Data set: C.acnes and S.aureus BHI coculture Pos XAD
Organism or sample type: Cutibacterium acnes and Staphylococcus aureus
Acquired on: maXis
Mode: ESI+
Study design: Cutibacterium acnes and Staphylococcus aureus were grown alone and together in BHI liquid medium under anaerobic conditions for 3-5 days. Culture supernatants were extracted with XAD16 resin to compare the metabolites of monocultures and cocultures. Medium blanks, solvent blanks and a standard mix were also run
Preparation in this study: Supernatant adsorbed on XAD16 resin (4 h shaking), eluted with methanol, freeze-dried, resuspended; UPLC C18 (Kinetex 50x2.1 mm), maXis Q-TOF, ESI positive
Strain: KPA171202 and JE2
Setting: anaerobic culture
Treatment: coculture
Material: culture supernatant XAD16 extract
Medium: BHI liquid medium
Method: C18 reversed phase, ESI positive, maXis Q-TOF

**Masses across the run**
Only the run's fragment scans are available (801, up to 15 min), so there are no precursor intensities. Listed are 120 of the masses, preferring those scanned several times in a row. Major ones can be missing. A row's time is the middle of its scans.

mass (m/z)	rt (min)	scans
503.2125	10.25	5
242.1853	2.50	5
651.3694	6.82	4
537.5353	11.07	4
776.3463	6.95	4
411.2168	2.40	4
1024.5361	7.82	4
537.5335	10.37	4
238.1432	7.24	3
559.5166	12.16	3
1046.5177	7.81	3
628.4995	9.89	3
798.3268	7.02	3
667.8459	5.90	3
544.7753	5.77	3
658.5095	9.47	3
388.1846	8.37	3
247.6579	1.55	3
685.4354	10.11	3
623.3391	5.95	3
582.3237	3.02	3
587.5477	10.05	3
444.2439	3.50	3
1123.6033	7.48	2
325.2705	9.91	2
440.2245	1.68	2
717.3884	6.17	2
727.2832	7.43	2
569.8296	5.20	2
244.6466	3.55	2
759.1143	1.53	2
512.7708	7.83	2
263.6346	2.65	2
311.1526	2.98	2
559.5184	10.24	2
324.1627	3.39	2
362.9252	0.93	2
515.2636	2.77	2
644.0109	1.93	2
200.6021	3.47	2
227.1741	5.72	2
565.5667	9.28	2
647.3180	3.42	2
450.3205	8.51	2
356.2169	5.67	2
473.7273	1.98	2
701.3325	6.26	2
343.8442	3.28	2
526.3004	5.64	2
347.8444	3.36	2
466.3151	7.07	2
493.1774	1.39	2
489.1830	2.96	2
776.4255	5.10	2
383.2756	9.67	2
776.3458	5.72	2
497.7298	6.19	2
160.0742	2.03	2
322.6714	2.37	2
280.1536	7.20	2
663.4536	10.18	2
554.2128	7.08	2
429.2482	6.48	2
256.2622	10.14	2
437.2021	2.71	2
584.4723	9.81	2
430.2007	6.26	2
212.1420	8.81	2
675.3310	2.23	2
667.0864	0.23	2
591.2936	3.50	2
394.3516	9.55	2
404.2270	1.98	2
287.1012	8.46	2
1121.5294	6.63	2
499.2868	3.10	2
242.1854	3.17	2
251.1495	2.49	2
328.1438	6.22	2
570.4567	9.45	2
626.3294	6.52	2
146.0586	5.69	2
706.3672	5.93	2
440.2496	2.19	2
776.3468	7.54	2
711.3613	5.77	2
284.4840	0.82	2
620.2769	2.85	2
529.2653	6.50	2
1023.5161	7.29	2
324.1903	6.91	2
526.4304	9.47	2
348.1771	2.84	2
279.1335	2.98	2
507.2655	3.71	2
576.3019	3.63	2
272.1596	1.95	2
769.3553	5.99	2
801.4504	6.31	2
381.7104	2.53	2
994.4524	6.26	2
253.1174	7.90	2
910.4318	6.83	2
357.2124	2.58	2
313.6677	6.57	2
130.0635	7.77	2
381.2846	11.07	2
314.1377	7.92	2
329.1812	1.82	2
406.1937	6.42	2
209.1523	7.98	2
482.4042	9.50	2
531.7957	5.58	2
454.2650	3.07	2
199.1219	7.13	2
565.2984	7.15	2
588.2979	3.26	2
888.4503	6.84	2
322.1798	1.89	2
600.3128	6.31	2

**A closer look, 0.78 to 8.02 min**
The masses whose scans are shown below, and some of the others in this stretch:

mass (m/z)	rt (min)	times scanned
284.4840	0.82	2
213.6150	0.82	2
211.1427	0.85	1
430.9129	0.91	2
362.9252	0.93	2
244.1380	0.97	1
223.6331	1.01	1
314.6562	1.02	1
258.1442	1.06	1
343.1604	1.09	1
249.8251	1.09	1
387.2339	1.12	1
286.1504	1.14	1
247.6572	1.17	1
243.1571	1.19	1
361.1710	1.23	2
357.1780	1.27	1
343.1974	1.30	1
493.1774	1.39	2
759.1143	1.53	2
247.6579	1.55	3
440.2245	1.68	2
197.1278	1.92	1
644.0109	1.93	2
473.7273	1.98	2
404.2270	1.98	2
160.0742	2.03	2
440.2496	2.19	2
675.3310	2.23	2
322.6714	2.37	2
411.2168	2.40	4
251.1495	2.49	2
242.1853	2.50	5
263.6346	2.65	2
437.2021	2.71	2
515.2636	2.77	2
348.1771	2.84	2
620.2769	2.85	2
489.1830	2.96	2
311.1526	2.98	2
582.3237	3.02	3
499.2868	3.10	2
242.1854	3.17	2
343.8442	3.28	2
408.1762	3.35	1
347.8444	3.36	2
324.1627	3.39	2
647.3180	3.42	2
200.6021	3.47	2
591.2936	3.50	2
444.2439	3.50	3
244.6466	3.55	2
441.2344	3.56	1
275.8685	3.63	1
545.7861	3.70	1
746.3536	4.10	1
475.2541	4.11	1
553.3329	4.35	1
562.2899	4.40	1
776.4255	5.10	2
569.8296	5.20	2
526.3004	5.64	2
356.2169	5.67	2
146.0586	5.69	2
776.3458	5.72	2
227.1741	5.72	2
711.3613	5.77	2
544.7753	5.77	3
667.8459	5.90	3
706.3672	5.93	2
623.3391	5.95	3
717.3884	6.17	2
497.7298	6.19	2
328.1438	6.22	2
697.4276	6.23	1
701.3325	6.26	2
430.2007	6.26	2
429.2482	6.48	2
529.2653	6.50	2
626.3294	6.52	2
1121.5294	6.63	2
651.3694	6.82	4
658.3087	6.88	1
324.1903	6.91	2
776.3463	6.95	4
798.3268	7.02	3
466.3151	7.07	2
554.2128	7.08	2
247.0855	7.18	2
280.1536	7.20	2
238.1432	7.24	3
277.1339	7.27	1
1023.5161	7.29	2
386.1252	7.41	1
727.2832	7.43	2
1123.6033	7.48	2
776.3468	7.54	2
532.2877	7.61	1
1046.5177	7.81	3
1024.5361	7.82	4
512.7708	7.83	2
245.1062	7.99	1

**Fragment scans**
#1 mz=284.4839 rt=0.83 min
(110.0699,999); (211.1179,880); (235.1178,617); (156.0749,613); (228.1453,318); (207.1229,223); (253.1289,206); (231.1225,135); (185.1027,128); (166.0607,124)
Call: Unassigned.

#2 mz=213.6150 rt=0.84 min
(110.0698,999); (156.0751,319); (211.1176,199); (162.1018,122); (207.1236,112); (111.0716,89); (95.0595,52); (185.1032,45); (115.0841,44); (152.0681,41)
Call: Not annotated.

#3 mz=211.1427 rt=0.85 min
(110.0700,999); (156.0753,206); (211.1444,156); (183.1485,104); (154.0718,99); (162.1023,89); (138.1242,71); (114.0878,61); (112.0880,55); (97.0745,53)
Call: Ion formula C11H19N2O2+; adduct and structure open. A better scan would help confirm this. Much of the strong signal is not assigned to this ion.

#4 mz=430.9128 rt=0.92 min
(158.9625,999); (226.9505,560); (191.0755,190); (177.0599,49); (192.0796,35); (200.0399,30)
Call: Reads as salt cluster ion. Estimated probability 0.95.

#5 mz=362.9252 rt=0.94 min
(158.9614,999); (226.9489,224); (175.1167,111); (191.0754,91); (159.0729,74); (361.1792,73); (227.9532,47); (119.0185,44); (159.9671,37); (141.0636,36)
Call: Reads as salt cluster ion. Estimated probability 0.96.

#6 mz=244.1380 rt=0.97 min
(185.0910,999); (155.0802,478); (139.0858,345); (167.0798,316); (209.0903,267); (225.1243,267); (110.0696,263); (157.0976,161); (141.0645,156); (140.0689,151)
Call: Low-mass fragments fit 141.0645 C6H9N2O2+, 139.0858 C7H11N2O+, 110.0696 C5H8N3+. Possible markers: 110.0696 (histidine immonium).

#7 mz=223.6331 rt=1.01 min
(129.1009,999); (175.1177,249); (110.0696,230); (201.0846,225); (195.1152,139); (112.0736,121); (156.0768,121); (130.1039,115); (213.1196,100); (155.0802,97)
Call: Not annotated.

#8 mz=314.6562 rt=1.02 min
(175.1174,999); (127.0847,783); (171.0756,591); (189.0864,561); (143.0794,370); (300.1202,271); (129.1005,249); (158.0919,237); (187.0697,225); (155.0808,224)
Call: Unassigned.

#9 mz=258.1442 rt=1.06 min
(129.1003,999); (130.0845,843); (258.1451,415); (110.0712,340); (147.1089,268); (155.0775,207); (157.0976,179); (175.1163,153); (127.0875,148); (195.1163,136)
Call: Likely formula C11H19N3O4 ([M+H]+, ion C11H20N3O4+). A better scan would help confirm this. Estimated probability 0.75.
Fragment ions: m/z 258.1451 precursor | m/z 130.0845 C6H12NO2+ | m/z 129.1003 C6H13N2O+ | m/z 110.0712 C5H8N3+
Ranked candidates for C11H19N3O4 [M+H]+: PyroGlu-Lys, NCCCCC(NC(=O)C1CCC(=O)N1)C(=O)O, p=0.08 | C=C(NC(C)=O)C(=O)NC(CCCCN)C(=O)O (in silico), p=0.08 | other, p=0.84

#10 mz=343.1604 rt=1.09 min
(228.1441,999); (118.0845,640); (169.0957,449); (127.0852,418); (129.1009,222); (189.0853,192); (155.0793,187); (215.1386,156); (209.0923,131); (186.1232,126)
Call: Ranked ion formulas (unconfirmed): C14H23N4O6+ 0.08. Low-mass fragments fit 118.0845 C5H12NO2+.

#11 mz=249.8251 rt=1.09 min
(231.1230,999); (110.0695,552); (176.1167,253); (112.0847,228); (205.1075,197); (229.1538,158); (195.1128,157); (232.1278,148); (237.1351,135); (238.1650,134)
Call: Not annotated.

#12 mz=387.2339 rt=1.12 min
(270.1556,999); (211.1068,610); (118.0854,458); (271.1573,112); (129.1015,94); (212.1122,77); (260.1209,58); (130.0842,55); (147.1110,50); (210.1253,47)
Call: Low-mass fragments fit 129.1015 C6H13N2O+, 118.0854 C5H12NO2+.

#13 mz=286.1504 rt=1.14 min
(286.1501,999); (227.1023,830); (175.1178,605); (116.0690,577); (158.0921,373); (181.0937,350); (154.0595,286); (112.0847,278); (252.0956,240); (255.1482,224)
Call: Likely formula C11H19N5O4 ([M+H]+, ion C11H20N5O4+). Estimated probability 0.83. Likely class: Carboxylic acids and derivatives.
Fragment ions: m/z 286.1501 precursor | m/z 227.1023 C10H15N2O4+ | m/z 181.0937 C7H11N5O+• | m/z 175.1178 C6H15N4O2+ | m/z 158.0921 C6H12N3O2+ | m/z 154.0595 C6H8N3O2+ | m/z 116.0690 C5H10NO2+
Ranked candidates for C11H19N5O4 [M+H]+: NC(N)=NCCCC(NC(=O)C1CCC(=O)N1)C(=O)O, p=0.19 | other, p=0.81

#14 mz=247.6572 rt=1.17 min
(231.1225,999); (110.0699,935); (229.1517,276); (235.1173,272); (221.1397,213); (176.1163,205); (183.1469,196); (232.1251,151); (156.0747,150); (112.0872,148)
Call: Unknown.

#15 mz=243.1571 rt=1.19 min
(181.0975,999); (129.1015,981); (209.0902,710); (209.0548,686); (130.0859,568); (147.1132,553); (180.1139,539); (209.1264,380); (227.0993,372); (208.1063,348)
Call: No confident match or formula.

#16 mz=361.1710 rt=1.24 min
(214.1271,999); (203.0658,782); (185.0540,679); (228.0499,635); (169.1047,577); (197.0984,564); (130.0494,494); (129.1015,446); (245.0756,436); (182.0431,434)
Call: Best ion formula, uncertain: C14H25N4O7+. Estimated probability 0.86.
Fragment ions: m/z 245.0756 C9H13N2O6+ | m/z 228.0499 C9H10NO6+ | m/z 203.0658 C7H11N2O5+ | m/z 185.0540 C7H9N2O4+ | m/z 182.0431 C8H8NO4+ | m/z 130.0494 C5H8NO3+ | m/z 129.1015 C6H13N2O+

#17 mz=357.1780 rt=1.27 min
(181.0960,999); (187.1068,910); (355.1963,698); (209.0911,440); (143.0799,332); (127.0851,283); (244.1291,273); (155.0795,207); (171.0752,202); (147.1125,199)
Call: Low-mass fragments fit 143.0799 C6H11N2O2+.

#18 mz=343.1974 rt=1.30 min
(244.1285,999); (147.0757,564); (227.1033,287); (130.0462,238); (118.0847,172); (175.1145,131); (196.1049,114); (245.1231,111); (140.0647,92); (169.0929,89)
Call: Low-mass fragments fit 118.0847 C5H12NO2+.

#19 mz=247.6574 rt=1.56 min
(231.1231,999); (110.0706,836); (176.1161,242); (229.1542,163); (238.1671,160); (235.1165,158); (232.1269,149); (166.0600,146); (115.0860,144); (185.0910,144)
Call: Unassigned.

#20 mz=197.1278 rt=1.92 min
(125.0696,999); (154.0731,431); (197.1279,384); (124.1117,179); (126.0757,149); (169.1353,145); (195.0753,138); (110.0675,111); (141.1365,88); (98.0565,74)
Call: Likely formula C10H16N2O2 ([M+H]+, ion C10H17N2O2+). Estimated probability 0.94.
Fragment ions: m/z 197.1279 precursor | m/z 154.0731 C7H10N2O2+• | m/z 125.0696 C6H9N2O+ | m/z 124.1117 C8H14N+

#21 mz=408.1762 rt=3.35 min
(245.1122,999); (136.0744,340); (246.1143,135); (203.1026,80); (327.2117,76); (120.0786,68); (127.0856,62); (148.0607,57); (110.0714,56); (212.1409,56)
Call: Likely formula C19H25N3O7 ([M+H]+, ion C19H26N3O7+). Estimated probability 0.94.
Fragment ions: m/z 245.1122 C10H17N2O5+ | m/z 212.1409 C15H18N+ | m/z 136.0744 C8H10NO+ | m/z 127.0856 C6H11N2O+ | m/z 110.0714 C5H8N3+

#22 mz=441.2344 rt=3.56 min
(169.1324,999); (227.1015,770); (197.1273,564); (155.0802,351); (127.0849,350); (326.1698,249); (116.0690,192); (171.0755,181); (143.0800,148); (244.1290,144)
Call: Likely formula C20H32N4O7 ([M+H]+, ion C20H33N4O7+). Estimated probability 0.97.
Fragment ions: m/z 326.1698 C15H24N3O5+ | m/z 227.1015 C10H15N2O4+ | m/z 197.1273 C10H17N2O2+ | m/z 171.0755 C7H11N2O3+ | m/z 169.1324 C9H17N2O+ | m/z 155.0802 C7H11N2O2+ | m/z 143.0800 C6H11N2O2+ | m/z 127.0849 C6H11N2O+ | m/z 116.0690 C5H10NO2+
Ranked candidates for C20H32N4O7 [M+H]+: CC(C)C(NC(=O)C1CCCN1)C(=O)NC(CCC(=O)O)C(=O)N1CCCC1C(=O)O (in silico), p=0.12 | other, p=0.88

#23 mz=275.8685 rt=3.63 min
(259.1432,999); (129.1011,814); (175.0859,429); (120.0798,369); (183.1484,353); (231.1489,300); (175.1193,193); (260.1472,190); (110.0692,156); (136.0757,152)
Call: No confident match or formula.

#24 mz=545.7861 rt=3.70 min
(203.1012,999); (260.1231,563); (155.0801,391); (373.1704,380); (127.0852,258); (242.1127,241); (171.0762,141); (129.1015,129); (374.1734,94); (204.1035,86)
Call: Low-mass fragments fit 129.1015 C6H13N2O+.

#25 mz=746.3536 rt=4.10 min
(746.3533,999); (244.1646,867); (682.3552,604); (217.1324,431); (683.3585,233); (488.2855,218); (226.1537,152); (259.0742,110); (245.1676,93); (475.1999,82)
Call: Likely formula C35H51N7O9S ([M+H]+, ion C35H52N7O9S+). Estimated probability 0.96. Likely class: Polypeptides.
Fragment ions: m/z 746.3533 precursor | m/z 244.1646 C11H22N3O3+ | m/z 226.1537 C11H20N3O2+ | m/z 217.1324 C13H17N2O+
Ranked candidates for C35H51N7O9S [M+H]+: CS(=O)CCC(NC(=O)C1CCC(=O)N1)C(=O)N1CCCC1C(=O)NC(Cc1ccccc1)C(=O)N1CCCC1C(=O)NC(CCCCN)C(=O)O (in silico), p=0.20 | other, p=0.80

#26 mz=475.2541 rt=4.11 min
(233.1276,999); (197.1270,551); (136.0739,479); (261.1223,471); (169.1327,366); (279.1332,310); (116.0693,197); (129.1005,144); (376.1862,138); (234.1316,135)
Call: Likely formula C24H34N4O6 ([M+H]+, ion C24H35N4O6+). Estimated probability 0.95. Likely class: Polypeptides.
Fragment ions: m/z 279.1332 C14H19N2O4+ | m/z 261.1223 C14H17N2O3+ | m/z 233.1276 C13H17N2O2+ | m/z 197.1270 C10H17N2O2+ | m/z 169.1327 C9H17N2O+ | m/z 136.0739 C8H10NO+ | m/z 129.1005 C6H13N2O+ | m/z 116.0693 C5H10NO2+
Ranked candidates for C24H34N4O6 [M+H]+: CC(C)C(N)C(=O)N1CCCC1C(=O)NC(Cc1ccc(O)cc1)C(=O)N1CCCC1C(=O)O (in silico), p=0.23 | other, p=0.77

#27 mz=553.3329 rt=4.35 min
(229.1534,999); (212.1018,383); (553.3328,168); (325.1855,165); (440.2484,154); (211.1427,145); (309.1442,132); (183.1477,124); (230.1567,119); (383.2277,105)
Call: Likely formula C26H44N6O7 ([M+H]+, ion C26H45N6O7+). Estimated probability 1.00.
Fragment ions: m/z 553.3328 precursor | m/z 325.1855 C15H25N4O4+ | m/z 229.1534 C11H21N2O3+ | m/z 212.1018 C9H14N3O3+ | m/z 211.1427 C11H19N2O2+ | m/z 183.1477 C10H19N2O+

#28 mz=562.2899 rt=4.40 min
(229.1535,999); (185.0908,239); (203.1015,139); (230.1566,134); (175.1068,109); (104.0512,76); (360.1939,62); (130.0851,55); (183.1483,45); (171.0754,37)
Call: Likely formula C24H43N5O8S ([M+H]+, ion C24H44N5O8S+). Estimated probability 0.91.
Fragment ions: m/z 229.1535 C11H21N2O3+ | m/z 203.1015 C8H15N2O4+ | m/z 185.0908 C8H13N2O3+ | m/z 183.1483 C10H19N2O+ | m/z 175.1068 C7H15N2O3+ | m/z 130.0851 C6H12NO2+ | m/z 104.0512 C4H10NS+

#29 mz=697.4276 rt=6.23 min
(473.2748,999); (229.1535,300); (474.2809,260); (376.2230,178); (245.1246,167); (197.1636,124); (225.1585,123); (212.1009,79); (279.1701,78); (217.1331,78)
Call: Likely formula C37H56N6O7 ([M+H]+, ion C37H57N6O7+). Estimated probability 0.93. Likely class: Polypeptides.
Fragment ions: m/z 229.1535 C11H21N2O3+ | m/z 225.1585 C12H21N2O2+ | m/z 217.1331 C13H17N2O+ | m/z 212.1009 C9H14N3O3+ | m/z 197.1636 C11H21N2O+

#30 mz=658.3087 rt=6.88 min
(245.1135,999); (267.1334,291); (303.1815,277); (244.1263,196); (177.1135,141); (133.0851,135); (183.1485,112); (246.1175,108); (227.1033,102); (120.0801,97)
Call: Low-mass fragments fit 133.0851 C6H13O3+, 120.0801 C8H10N+.

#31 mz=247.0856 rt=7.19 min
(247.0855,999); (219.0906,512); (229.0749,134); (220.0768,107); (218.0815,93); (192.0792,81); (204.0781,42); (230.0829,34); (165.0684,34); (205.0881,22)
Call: Level 3: related to the [M+H]+ ion of Paprotrain, N#CC(=Cc1cccnc1)c1c[nH]c2ccccc12, with +O -HN (+0.9840 Da). So [M+H]+ of C16H10N2O. The formula is firmer than the structure.
Fragment ions: m/z 247.0855 precursor | m/z 229.0749 C16H9N2+ | m/z 219.0906 C15H11N2+ | m/z 218.0815 C15H10N2+• | m/z 192.0792 C14H10N+ | m/z 165.0684 C13H9+

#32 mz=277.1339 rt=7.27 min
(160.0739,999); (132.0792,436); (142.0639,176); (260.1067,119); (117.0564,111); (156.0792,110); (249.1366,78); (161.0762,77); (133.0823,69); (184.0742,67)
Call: Ion formula C18H17N2O+; adduct and structure open. Estimated probability 0.93. Likely class: Indoles and derivatives.
Fragment ions: m/z 249.1366 C17H17N2+ | m/z 160.0739 C10H10NO+ | m/z 156.0792 C11H10N+ | m/z 142.0639 C10H8N+ | m/z 132.0792 C9H10N+ | m/z 117.0564 C8H7N+•

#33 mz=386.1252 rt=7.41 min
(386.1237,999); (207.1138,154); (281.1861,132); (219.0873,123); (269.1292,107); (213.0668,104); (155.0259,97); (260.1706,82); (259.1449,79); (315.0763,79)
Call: Best ion formula, uncertain: C18H20N5O3S+. A better scan would help confirm this. Estimated probability 0.50.
Fragment ions: m/z 386.1237 precursor | m/z 213.0668 C9H13N2O2S+ | m/z 155.0259 C6H7N2OS+

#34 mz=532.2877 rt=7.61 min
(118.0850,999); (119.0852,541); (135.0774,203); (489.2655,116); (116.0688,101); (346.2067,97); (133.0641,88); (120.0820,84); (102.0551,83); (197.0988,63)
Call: Low-mass fragments fit 119.0852 C9H11+, 118.0850 C5H12NO2+, 116.0688 C5H10NO2+, 102.0551 C4H8NO2+.

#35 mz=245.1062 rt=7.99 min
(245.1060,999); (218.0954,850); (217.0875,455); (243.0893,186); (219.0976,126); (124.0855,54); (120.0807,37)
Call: Likely formula C17H12N2 ([M+H]+, ion C17H13N2+). Estimated probability 0.98.
Fragment ions: m/z 245.1060 precursor | m/z 218.0954 C16H12N+ | m/z 217.0875 C16H11N+•

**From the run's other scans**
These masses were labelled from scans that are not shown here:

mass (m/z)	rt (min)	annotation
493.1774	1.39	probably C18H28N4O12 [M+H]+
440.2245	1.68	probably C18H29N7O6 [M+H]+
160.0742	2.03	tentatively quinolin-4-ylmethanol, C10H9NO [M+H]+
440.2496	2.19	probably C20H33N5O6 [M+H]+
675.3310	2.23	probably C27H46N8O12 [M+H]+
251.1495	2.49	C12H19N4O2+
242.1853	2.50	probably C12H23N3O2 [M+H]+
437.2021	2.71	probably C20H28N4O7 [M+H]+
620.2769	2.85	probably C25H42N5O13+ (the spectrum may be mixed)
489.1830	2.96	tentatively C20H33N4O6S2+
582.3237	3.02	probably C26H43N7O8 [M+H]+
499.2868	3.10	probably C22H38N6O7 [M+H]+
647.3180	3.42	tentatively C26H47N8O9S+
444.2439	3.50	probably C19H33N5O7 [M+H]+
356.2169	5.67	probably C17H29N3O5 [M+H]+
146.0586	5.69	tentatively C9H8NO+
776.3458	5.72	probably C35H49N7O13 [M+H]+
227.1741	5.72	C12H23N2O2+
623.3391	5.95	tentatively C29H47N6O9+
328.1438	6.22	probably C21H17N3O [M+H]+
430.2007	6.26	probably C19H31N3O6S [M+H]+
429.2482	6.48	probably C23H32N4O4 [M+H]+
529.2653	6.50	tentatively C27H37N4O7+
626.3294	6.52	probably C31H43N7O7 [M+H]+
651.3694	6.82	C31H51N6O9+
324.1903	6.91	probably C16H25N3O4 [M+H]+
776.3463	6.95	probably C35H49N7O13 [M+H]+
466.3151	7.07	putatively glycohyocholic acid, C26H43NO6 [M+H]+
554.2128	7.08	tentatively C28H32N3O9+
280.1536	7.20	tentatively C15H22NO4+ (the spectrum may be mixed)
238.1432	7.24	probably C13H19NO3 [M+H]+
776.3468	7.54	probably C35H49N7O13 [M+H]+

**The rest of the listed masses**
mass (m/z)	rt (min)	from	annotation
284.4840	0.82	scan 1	unknown
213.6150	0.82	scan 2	unknown
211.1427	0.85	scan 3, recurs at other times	probably C11H19N2O2+ (the spectrum may be mixed) (perhaps background, or a peak's tail)
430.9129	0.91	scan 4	probably a salt cluster ion
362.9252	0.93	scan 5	probably a salt cluster ion
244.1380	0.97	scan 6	unknown
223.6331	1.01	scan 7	unknown
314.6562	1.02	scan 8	unknown
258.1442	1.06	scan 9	probably C11H19N3O4 [M+H]+
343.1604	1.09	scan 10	unknown
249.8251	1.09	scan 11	unknown
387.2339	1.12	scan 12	unknown
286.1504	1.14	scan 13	probably C11H19N5O4 [M+H]+
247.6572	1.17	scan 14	unknown
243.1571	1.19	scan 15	unknown
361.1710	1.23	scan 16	tentatively C14H25N4O7+
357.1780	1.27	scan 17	unknown
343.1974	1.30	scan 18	unknown
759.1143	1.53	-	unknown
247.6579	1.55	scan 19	unknown
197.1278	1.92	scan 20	probably C10H16N2O2 [M+H]+
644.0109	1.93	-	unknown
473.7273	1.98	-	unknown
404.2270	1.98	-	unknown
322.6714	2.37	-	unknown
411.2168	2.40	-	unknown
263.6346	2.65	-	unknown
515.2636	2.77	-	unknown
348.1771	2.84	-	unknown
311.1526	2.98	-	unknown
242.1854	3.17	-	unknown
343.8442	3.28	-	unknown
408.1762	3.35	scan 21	probably C19H25N3O7 [M+H]+
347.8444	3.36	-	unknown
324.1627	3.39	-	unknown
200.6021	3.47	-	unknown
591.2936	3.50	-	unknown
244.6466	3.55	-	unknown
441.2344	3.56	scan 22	probably C20H32N4O7 [M+H]+
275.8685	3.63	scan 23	unknown
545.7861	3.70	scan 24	unknown
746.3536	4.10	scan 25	probably C35H51N7O9S [M+H]+
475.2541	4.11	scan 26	probably C24H34N4O6 [M+H]+
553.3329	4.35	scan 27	probably C26H44N6O7 [M+H]+
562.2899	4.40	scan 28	probably C24H43N5O8S [M+H]+
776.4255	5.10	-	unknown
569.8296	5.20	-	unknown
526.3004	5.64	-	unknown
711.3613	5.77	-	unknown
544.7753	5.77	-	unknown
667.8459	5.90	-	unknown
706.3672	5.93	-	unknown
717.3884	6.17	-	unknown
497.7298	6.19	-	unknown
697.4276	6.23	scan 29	probably C37H56N6O7 [M+H]+
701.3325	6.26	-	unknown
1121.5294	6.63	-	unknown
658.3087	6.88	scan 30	unknown
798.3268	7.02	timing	probably [M+Na]+ of the molecule that gives 776.3463 (C35H49N7O13)
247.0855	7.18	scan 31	probably C16H10N2O [M+H]+
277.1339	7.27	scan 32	C18H17N2O+
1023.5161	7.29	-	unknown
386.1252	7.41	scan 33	tentatively C18H20N5O3S+
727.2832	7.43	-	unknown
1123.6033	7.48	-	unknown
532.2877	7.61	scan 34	unknown
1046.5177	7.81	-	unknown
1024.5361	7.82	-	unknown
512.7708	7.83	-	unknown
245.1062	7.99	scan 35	probably C17H12N2 [M+H]+

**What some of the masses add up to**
- At 6.95 min, 2 masses probably come from one molecule, C35H49N7O13: 776.3463 [M+H]+ and 798.3268 [M+Na]+.